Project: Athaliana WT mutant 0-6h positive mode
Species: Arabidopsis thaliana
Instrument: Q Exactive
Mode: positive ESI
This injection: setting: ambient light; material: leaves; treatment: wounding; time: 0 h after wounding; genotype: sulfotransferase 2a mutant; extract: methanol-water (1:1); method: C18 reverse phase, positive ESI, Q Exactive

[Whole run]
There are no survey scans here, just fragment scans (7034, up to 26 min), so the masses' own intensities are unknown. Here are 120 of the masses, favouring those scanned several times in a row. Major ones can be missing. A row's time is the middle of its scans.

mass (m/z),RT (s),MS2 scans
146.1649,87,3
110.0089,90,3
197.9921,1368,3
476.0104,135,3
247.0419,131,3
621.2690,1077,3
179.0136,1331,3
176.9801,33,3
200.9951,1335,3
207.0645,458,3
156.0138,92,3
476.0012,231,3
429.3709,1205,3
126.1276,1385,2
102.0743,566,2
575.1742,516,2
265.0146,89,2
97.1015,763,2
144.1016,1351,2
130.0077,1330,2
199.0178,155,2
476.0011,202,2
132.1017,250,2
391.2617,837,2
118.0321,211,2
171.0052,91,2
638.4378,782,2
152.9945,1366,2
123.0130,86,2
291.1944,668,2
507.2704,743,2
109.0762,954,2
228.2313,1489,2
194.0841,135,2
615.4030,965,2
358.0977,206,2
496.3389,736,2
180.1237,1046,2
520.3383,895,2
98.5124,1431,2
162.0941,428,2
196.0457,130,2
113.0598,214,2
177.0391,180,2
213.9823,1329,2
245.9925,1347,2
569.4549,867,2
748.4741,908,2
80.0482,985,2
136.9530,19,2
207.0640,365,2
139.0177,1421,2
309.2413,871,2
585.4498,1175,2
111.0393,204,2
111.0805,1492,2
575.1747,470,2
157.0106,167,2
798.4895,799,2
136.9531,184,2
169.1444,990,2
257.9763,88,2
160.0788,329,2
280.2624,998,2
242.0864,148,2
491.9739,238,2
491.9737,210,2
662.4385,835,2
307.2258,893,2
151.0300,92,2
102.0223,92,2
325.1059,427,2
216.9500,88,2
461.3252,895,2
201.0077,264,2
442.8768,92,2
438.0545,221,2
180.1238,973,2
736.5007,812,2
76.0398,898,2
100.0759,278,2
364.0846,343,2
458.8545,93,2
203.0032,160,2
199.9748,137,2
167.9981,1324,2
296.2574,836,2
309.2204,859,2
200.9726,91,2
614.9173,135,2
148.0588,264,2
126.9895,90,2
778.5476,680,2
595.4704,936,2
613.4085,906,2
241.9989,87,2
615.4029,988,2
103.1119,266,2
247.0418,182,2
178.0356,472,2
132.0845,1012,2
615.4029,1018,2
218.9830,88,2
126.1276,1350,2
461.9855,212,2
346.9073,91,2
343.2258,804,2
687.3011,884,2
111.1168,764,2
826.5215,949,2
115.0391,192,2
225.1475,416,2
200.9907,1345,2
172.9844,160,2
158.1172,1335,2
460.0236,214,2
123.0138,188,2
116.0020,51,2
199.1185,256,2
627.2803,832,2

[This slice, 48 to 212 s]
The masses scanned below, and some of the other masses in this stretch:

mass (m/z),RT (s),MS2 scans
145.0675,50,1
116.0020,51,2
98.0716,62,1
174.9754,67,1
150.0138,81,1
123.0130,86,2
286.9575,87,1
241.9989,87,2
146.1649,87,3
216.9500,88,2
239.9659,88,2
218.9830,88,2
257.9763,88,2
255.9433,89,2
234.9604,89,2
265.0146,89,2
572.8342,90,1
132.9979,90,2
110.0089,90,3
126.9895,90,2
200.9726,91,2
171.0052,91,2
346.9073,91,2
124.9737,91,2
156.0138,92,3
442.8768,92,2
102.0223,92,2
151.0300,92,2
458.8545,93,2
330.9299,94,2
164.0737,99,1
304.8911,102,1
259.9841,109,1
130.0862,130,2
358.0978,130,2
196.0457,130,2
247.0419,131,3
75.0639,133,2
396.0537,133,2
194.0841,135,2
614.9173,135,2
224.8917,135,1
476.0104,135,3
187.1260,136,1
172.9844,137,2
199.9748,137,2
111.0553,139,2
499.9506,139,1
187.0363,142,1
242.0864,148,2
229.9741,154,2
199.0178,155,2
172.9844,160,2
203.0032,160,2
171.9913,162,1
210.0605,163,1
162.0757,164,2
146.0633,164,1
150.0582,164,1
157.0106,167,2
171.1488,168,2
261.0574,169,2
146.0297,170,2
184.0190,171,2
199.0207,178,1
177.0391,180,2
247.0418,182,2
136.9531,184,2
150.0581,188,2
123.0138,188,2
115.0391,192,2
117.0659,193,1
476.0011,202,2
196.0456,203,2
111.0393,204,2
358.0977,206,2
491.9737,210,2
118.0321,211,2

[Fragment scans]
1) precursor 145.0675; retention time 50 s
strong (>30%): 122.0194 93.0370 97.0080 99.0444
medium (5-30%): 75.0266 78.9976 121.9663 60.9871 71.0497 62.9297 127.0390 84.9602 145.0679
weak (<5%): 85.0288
Low-mass fragments fit 71.0497 C4H7O+.

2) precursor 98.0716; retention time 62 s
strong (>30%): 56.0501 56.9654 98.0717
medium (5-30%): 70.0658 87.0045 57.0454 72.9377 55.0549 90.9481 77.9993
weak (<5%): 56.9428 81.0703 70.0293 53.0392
Likely formula C4H7N3 ([M+H]+, ion C4H8N3+).

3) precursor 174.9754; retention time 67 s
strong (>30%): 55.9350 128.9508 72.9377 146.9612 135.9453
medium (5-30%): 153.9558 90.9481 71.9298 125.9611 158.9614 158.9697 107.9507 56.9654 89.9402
Likely inorganic or metal-containing ion.

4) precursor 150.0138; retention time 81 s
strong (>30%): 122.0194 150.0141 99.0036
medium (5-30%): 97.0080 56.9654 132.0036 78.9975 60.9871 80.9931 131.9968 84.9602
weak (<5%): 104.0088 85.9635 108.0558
Neutral losses: H2O to 132.0036, CO to 122.0194.

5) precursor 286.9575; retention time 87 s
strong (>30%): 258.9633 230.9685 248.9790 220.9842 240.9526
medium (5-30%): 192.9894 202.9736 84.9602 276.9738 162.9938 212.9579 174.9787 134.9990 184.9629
Likely inorganic or metal-containing ion.

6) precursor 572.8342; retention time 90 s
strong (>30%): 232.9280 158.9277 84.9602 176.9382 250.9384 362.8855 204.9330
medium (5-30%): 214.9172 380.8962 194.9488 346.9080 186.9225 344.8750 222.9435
Likely inorganic or metal-containing ion.

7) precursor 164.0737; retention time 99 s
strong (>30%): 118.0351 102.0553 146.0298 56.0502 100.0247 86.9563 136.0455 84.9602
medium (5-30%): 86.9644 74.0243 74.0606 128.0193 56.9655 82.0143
Ion formula C6H14NO2S+; adduct and structure open. Much of the strong signal is not assigned to this ion.

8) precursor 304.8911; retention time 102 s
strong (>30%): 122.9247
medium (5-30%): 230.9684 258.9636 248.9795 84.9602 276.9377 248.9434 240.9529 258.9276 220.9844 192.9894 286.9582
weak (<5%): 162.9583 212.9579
Likely inorganic or metal-containing ion.

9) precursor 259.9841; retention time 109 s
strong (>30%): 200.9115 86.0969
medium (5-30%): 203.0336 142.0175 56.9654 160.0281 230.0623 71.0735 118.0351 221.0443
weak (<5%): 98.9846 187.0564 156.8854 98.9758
Neutral losses: C3H9N to 200.9115.

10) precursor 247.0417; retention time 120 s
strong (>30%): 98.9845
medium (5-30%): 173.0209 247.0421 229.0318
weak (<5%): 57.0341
Ion formula probably C7H12NaO8+. This ion alone may not settle the call.
Peak formulas, by exact mass:
  m/z 229.0318 C7H10NaO7+ (H2O lost)
  m/z 247.0421 precursor

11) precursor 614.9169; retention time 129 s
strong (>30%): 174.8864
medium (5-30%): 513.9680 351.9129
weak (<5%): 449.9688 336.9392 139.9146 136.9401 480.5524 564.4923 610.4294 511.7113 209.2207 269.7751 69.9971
Likely inorganic or metal-containing ion.

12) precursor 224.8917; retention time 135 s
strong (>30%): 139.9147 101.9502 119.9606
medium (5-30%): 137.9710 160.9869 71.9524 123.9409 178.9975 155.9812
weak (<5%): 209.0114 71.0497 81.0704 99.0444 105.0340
Likely inorganic or metal-containing ion.

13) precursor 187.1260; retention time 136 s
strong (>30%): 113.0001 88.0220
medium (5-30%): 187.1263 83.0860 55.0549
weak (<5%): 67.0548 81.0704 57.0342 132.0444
Ion formula probably C9H19N2S+. The call may need more than this one scan. Much of the strong signal is not assigned to this ion.

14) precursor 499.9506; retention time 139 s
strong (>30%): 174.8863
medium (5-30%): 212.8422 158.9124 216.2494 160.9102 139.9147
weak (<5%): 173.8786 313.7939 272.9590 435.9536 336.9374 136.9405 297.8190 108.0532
Likely inorganic or metal-containing ion.

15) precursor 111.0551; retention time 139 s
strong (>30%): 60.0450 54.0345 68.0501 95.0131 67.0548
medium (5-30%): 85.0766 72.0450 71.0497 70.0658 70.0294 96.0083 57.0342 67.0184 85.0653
Ion formula C5H7N2O+; adduct and structure open.

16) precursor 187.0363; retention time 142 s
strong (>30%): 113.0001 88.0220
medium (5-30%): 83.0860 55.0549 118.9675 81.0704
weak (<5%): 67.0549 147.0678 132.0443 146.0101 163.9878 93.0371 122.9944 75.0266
Not annotated.

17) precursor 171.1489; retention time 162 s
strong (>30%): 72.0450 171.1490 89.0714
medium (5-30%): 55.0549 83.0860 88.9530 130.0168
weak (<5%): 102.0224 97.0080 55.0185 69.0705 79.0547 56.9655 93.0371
Likely formula C9H18N2O ([M+H]+, ion C9H19N2O+).
Chance of each structure for C9H18N2O [M+H]+:
  3-Cyclohexyl-1,1-dimethylurea, CN(C)C(=O)NC1CCCCC1 0.37
  none of these 0.63
Peak formulas, by exact mass:
  m/z 55.0185 C3H3O+
  m/z 55.0549 C4H7+
  m/z 72.0450 C3H6NO+ (C6H13N lost)
  m/z 83.0860 C6H11+ (C3H8N2O lost)
  m/z 89.0714 C3H9N2O+ (C6H10 lost)
  m/z 171.1490 precursor

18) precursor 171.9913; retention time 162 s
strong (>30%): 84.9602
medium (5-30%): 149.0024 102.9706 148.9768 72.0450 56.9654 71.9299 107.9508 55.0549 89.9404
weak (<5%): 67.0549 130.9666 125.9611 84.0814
Likely inorganic or metal-containing ion.

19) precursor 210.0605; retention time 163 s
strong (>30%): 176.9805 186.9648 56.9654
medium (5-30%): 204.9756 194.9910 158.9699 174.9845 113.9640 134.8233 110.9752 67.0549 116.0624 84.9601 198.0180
Ion formula C6H12NO7+; adduct and structure open. Much of the strong signal is not assigned to this ion.

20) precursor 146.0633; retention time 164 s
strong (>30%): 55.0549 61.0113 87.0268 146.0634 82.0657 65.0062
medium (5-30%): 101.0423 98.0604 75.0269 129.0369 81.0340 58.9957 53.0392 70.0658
[M+H]+ of C6H11NOS; best candidate, uncertain: 5-methylsulfinylpentyl nitrile, C[S+]([O-])CCCCC#N. Class: Sulfoxides.
Chance of each structure for C6H11NOS [M+H]+:
  5-methylsulfinylpentyl nitrile, C[S+]([O-])CCCCC#N 0.66
  none of these 0.34
Peak formulas, by exact mass:
  m/z 53.0392 C4H5+ (C2H7NOS lost)
  m/z 55.0549 C4H7+ (C2H5NOS lost)
  m/z 58.9957 C2H3S+ (C4H9NO lost)
  m/z 61.0113 C2H5S+ (C4H7NO lost)
  m/z 65.0062 CH5OS+ (C5H7N lost)
  m/z 70.0658 C4H8N+ (C2H4OS lost)
  m/z 75.0269 C3H7S+ (C3H5NO lost)
  m/z 81.0340 C5H5O+
  m/z 82.0657 C5H8N+ (CH4OS lost)
  m/z 87.0268 C4H7S+ (C2H5NO lost)
  m/z 98.0604 C5H8NO+ (CH4S lost)
  m/z 101.0423 C5H9S+ (CH3NO lost)
  m/z 129.0369 C6H9OS+ (NH3 lost)
  m/z 146.0634 precursor

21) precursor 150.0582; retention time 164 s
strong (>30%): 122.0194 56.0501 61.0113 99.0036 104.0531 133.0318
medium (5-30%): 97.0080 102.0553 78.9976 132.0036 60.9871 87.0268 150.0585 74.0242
Ion formula C5H12NO2S+; adduct and structure open.
Peak formulas, by exact mass:
  m/z 56.0501 C3H6N+ (C2H6O2S lost)
  m/z 61.0113 C2H5S+ (C3H7NO2 lost)
  m/z 74.0242 C2H4NO2+ (C3H8S lost)
  m/z 87.0268 C4H7S+ (CH5NO2 lost)
  m/z 102.0553 C4H8NO2+ (CH4S lost)
  m/z 104.0531 C4H10NS+ (CH2O2 lost)
  m/z 133.0318 C5H9O2S+ (NH3 lost)
  m/z 150.0585 precursor

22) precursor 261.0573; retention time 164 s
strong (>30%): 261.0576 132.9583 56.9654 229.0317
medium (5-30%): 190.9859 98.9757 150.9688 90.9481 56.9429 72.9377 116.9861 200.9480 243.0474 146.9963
Likely calcium adduct ion: CaC8H17N2O3S+.

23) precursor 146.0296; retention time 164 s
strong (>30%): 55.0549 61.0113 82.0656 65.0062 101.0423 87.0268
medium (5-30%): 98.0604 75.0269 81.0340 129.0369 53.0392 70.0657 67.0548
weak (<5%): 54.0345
Low-mass fragments fit 55.0549 C4H7+, 53.0392 C4H5+.

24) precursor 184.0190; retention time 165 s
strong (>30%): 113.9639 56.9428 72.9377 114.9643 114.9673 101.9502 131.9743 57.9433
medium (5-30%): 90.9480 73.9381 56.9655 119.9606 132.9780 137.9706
Ion formula probably C6H11KNOS+. This ion alone may not settle the call. Much of the strong signal is not assigned to this ion.

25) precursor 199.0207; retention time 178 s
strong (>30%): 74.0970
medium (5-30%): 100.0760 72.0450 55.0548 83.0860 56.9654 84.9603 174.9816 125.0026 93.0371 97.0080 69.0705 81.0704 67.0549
Ion formula C6H8NaO6+; adduct and structure open. This ion alone may not settle the call. Much of the strong signal is not assigned to this ion.

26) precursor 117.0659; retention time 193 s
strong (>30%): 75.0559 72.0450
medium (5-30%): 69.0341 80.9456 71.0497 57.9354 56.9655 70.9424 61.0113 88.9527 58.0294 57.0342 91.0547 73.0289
Likely formula C4H8N2O2 ([M+H]+, ion C4H9N2O2+). This scan alone may not settle the call.
Peak formulas, by exact mass:
  m/z 57.0342 C3H5O+ (CH4N2O lost)
  m/z 58.0294 C2H4NO+ (C2H5NO lost)
  m/z 72.0450 C3H6NO+ (CH3NO lost)
  m/z 73.0289 C3H5O2+ (CH4N2 lost)
  m/z 75.0559 C2H7N2O+ (C2H2O lost)

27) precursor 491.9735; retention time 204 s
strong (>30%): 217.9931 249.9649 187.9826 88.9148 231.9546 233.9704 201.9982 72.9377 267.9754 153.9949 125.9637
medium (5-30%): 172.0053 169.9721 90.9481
Likely inorganic or metal-containing ion.

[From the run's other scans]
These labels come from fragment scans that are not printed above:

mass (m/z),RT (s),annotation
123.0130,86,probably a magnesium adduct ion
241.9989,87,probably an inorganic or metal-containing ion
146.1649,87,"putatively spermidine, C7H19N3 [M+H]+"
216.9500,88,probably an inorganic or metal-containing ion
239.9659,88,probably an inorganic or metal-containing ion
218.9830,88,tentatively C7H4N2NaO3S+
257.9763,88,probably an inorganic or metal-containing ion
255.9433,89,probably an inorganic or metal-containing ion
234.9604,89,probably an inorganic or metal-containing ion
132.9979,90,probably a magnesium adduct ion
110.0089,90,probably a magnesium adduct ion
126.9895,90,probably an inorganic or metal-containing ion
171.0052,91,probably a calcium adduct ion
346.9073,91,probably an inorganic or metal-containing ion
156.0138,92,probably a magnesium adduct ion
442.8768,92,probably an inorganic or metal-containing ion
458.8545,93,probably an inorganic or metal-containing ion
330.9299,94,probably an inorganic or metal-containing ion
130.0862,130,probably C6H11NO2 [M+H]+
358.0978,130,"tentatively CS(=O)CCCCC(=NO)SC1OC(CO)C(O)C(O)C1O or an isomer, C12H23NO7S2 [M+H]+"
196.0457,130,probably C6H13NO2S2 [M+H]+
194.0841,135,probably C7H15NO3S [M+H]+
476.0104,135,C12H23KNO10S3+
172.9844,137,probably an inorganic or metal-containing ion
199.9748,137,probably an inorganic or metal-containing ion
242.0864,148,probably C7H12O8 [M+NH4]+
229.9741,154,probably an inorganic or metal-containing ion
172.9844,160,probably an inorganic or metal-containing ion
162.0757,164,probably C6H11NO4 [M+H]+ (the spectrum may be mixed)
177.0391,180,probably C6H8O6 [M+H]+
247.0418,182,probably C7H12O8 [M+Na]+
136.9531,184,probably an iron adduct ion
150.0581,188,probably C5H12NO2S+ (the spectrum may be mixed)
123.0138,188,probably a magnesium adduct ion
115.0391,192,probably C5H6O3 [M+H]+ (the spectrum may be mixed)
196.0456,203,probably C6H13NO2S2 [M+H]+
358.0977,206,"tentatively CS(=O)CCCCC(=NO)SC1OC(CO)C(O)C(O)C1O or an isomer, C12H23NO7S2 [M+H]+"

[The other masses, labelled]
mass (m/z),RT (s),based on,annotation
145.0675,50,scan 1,unlabelled
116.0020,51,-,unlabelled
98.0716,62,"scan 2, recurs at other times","probably C4H7N3 [M+H]+ (perhaps background, or a peak's tail)"
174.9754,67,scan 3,probably an inorganic or metal-containing ion
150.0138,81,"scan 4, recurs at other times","unlabelled (perhaps background, or a peak's tail)"
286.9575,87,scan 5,probably an inorganic or metal-containing ion
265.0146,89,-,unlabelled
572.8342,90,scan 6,probably an inorganic or metal-containing ion
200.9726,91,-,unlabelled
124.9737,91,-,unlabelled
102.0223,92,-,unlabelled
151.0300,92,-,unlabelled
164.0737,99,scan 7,probably C6H14NO2S+ (the spectrum may be mixed)
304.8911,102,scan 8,probably an inorganic or metal-containing ion
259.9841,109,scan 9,unlabelled
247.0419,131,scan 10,tentatively C7H12NaO8+
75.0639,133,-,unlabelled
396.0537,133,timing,probably [M+K]+ of the molecule that gives 358.0978 (tentatively CS(=O)CCCCC(=NO)SC1OC(CO)C(O)C(O)C1O or an isomer)
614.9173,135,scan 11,probably an inorganic or metal-containing ion
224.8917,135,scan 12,probably an inorganic or metal-containing ion
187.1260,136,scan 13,tentatively C9H19N2S+ (the spectrum may be mixed)
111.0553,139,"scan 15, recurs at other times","probably C5H7N2O+ (perhaps background, or a peak's tail)"
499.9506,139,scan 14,probably an inorganic or metal-containing ion
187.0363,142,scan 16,unlabelled
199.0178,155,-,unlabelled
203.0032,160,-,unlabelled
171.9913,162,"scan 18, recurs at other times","probably an inorganic or metal-containing ion (perhaps background, or a peak's tail)"
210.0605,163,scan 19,probably C6H12NO7+ (the spectrum may be mixed)
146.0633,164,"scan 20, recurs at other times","tentatively 5-methylsulfinylpentyl nitrile, C6H11NOS [M+H]+ (perhaps background, or a peak's tail)"
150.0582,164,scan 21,C5H12NO2S+
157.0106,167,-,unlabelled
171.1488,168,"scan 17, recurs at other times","probably C9H18N2O [M+H]+ (perhaps background, or a peak's tail)"
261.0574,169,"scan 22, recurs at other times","probably a calcium adduct ion (perhaps background, or a peak's tail)"
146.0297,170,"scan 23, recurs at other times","unlabelled (perhaps background, or a peak's tail)"
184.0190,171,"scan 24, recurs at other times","tentatively C6H11KNOS+ (the spectrum may be mixed) (perhaps background, or a peak's tail)"
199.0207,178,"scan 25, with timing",probably [M+Na]+ of the molecule that gives 177.0391 (C6H8O6)
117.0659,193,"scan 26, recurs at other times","probably C4H8N2O2 [M+H]+ (perhaps background, or a peak's tail)"
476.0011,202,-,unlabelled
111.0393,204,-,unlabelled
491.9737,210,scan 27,probably an inorganic or metal-containing ion
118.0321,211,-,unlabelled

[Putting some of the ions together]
- At 130 s, 2 masses probably come from one molecule, tentatively CS(=O)CCCCC(=NO)SC1OC(CO)C(O)C(O)C1O or an isomer (C12H23NO7S2): 358.0978 [M+H]+ and 396.0537 [M+K]+.
- At 180 s, 2 masses probably come from one molecule, C6H8O6: 177.0391 [M+H]+ and 199.0207 [M+Na]+.